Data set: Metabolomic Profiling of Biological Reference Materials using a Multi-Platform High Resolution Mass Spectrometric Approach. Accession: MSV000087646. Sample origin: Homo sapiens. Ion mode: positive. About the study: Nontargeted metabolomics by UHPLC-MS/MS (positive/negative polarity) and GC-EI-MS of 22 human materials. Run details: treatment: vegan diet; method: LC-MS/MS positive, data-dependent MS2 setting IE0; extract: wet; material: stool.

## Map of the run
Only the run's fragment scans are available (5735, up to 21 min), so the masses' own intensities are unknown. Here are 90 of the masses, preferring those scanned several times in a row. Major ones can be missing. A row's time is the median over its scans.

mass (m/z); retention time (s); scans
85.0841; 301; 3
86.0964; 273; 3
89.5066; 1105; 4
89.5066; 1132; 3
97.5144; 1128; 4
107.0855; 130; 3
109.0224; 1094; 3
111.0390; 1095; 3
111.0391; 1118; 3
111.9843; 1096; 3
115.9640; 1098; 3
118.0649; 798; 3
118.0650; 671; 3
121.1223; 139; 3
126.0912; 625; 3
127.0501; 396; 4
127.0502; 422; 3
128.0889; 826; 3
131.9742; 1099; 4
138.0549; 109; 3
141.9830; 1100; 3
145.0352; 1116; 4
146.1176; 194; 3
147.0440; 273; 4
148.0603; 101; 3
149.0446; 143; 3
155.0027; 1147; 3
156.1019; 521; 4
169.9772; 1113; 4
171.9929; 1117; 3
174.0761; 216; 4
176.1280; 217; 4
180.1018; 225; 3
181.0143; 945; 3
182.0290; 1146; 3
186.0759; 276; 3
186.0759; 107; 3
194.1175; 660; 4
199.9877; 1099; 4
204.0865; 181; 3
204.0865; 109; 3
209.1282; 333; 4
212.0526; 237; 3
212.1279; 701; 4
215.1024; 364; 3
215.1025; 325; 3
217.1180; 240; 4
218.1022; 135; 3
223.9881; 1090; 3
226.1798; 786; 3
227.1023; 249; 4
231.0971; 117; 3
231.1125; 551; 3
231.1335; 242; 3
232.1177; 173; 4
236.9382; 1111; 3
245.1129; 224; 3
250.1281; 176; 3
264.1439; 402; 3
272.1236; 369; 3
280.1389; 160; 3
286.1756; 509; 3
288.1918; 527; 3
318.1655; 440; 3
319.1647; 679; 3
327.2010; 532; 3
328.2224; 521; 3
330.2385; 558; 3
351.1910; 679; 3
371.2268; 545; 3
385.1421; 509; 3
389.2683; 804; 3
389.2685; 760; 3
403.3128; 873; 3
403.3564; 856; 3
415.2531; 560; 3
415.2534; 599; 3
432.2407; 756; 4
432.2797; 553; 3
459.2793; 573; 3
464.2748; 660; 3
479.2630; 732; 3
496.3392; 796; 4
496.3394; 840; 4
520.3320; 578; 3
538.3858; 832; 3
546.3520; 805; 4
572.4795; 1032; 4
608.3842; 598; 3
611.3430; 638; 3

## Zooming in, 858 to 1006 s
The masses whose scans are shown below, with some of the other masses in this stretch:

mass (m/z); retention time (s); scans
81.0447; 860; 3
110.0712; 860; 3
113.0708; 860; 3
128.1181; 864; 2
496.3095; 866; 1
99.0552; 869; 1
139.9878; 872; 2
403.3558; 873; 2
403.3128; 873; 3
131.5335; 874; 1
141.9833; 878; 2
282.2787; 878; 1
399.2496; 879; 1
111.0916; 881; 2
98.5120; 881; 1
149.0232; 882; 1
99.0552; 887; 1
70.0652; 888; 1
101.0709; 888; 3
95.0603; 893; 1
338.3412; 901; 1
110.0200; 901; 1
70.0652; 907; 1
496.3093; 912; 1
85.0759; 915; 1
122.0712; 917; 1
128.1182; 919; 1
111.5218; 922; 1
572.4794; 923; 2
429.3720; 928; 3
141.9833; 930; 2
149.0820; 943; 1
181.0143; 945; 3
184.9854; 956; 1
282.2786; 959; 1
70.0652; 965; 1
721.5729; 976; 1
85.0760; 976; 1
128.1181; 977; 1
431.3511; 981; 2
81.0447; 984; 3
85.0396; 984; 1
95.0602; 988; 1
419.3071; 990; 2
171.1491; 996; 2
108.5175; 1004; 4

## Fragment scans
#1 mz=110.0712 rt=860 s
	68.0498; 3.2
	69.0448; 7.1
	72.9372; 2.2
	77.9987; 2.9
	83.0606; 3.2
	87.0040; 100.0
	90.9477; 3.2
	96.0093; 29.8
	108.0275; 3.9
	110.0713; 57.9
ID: Best ion formula, uncertain: C5H8N3+. This scan alone may not settle the call. Much of the strong signal is not assigned to this ion.

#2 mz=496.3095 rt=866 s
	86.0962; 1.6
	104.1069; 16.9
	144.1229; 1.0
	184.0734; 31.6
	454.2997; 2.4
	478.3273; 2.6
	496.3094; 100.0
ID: Fragments with one fitting formula: 104.1069 C5H14NO+, 86.0962 C5H12N+. Often a marker: 104.1069 (choline); isomers are possible. No confident formula. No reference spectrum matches.

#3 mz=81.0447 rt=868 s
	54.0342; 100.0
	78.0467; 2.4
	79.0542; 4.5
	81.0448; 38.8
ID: Neutral losses: HCN to 54.0342. C4H5N2+; most likely C4H4N2 as [M+H]+. No structure assigned. This scan alone may not settle the call.
Possible structures (probability): 0.31 Pyrimidine, c1cncnc1 as [M+H]+; 0.06 1H-imidazol-5-ylmethanol, OCc1cnc[nH]1 as [M+H-H2O]+; 0.03 Pyrazine, c1cnccn1 as [M+H]+; 0.60 other

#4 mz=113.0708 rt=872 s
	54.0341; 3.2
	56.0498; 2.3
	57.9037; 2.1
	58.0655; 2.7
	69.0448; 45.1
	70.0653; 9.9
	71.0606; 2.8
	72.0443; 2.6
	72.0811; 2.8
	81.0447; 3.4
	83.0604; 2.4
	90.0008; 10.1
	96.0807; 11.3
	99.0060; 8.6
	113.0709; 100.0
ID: Neutral losses: HNCO to 70.0653. C5H9N2O+; most likely C5H8N2O as [M+H]+. No structure assigned.
Possible structures for C5H8N2O [M+H]+ (probability): 0.45 OCCn1ccnc1; 0.55 other

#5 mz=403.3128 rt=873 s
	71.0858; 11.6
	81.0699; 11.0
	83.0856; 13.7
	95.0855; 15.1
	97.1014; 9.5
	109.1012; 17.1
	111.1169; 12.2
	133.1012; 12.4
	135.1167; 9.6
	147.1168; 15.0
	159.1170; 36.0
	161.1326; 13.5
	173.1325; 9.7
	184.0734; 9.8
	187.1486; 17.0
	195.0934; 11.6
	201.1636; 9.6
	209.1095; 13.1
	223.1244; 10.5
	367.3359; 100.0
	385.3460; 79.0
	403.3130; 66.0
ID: Neutral losses: HCl to 367.3359. Fragments with one fitting formula: 159.1170 C12H15+, 147.1168 C11H15+, 109.1012 C8H13+, 95.0855 C7H11+, 83.0856 C6H11+. No confident formula. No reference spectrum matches.

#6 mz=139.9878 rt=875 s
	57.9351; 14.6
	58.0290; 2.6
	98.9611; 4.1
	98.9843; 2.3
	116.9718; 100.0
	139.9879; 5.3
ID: Likely inorganic or metal-containing ion.

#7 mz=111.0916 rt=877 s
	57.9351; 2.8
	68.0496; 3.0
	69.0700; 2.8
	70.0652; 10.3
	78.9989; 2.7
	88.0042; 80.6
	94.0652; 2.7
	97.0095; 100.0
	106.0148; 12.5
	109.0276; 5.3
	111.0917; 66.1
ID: Ion formula C6H11N2+; adduct and structure open. This scan alone may not settle the call. Much of the strong signal is not assigned to this ion.

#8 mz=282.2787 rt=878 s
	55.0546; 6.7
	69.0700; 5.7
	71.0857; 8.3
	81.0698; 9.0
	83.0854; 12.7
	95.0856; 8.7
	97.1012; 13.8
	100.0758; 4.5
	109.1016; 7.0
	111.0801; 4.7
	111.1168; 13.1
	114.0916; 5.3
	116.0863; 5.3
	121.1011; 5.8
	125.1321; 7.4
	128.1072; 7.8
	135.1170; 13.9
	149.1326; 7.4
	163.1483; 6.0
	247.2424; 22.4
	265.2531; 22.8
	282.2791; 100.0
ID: Neutral losses: NH3 to 265.2531, H2O + NH3 to 247.2424. Tentatively the lipid FA 18:1 amide (C18H35NO, [M+H]+).

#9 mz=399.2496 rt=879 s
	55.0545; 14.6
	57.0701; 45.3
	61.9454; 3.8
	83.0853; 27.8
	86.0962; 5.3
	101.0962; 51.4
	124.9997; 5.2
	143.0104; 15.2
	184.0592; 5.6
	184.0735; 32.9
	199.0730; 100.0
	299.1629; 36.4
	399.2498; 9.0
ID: Fragments with one fitting formula: 101.0962 C6H13O+, 86.0962 C5H12N+, 83.0853 C6H11+, 57.0701 C4H9+, 55.0545 C4H7+. Candidate ion formulas, none certain: C18H40O7P+ 0.45. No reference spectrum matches.

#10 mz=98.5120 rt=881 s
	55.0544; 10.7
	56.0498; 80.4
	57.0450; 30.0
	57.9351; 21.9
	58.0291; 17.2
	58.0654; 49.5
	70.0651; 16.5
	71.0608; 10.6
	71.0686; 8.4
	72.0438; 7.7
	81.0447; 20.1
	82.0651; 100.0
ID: No confident formula. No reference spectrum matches.

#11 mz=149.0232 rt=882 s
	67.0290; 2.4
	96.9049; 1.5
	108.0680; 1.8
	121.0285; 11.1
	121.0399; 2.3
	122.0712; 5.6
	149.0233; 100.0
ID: Neutral losses: CO to 121.0285. Ion formula C8H5O3+; adduct and structure open.

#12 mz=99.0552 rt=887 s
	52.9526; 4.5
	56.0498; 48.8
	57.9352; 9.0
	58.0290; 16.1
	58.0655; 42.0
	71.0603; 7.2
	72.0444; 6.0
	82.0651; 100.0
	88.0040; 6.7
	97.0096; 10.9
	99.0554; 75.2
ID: Neutral losses: HNCO to 56.0498. C4H7N2O+; most likely C4H6N2O as [M+H]+. No structure assigned.

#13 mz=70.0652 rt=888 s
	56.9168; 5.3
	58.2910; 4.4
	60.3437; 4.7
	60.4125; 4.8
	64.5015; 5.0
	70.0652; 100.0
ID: Ion formula C4H8N+; adduct and structure open. Possibly formed in the source.

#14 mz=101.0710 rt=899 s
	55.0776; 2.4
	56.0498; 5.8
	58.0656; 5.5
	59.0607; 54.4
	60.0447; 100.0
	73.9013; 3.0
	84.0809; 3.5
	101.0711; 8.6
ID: Neutral losses: C2H2O to 59.0607. Best ion formula, uncertain: C4H9N2O+.

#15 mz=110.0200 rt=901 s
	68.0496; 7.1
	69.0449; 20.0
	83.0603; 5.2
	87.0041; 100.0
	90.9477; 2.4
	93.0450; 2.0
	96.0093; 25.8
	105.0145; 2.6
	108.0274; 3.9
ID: Likely inorganic or metal-containing ion. This scan alone may not settle the call.

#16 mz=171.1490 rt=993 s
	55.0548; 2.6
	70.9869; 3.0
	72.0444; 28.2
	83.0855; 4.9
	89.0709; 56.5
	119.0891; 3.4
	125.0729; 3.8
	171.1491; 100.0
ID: C9H19N2O+; most likely C9H18N2O as [M+H]+. No structure assigned.
Possible structures for C9H18N2O [M+H]+ (probability): 0.28 3-Cyclohexyl-1,1-dimethylurea, CN(C)C(=O)NC1CCCCC1; 0.72 other

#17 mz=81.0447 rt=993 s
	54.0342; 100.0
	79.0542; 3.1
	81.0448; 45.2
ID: Neutral losses: HCN to 54.0342. Fragments with one fitting formula: 54.0342 C3H4N+. Candidate ion formulas, none certain: C4H5N2+ 0.85. If right, neutral C4H4N2, [M+H]+. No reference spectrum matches.

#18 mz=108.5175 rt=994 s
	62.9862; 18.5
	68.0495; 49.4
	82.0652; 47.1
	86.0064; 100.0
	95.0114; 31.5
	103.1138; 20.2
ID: No confident formula. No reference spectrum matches.

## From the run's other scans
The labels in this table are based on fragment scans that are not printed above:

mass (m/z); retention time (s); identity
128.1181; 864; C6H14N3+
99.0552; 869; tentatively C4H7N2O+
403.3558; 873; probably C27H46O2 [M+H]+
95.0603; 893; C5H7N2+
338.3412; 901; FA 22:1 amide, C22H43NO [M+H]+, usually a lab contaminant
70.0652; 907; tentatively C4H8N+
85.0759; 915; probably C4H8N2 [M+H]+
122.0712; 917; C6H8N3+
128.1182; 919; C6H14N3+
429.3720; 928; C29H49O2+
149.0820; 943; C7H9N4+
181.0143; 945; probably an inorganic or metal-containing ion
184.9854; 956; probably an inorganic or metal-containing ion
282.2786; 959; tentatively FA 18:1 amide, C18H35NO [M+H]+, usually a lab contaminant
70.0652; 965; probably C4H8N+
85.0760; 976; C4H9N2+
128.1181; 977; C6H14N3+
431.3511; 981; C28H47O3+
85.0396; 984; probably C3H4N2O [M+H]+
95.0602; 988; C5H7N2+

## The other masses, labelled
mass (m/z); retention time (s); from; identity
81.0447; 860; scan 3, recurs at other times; probably C4H4N2 [M+H]+ (perhaps background, or a peak's tail)
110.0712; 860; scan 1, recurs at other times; tentatively C5H8N3+ (the spectrum may be mixed) (perhaps background, or a peak's tail)
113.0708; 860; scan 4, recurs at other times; probably C5H8N2O [M+H]+ (perhaps background, or a peak's tail)
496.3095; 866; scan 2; unknown
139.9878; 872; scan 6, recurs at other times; probably an inorganic or metal-containing ion (perhaps background, or a peak's tail)
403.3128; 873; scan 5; unknown
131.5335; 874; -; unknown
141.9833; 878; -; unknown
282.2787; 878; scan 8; tentatively FA 18:1 amide, C18H35NO [M+H]+, usually a lab contaminant
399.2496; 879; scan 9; unknown
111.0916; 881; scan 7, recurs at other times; probably C6H11N2+ (the spectrum may be mixed) (perhaps background, or a peak's tail)
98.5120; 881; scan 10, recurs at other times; unknown (perhaps background, or a peak's tail)
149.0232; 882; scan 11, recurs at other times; probably C8H5O3+ (perhaps background, or a peak's tail)
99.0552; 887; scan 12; probably C4H6N2O [M+H]+
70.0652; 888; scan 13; probably C4H8N+
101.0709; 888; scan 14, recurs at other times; tentatively C4H9N2O+ (perhaps background, or a peak's tail)
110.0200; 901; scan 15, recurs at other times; probably an inorganic or metal-containing ion (perhaps background, or a peak's tail)
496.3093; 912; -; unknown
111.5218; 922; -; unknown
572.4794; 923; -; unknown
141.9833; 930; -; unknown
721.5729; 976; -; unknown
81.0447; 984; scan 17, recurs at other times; unknown (perhaps background, or a peak's tail)
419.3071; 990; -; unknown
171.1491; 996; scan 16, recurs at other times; probably C9H18N2O [M+H]+ (perhaps background, or a peak's tail)
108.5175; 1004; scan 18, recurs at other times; unknown (perhaps background, or a peak's tail)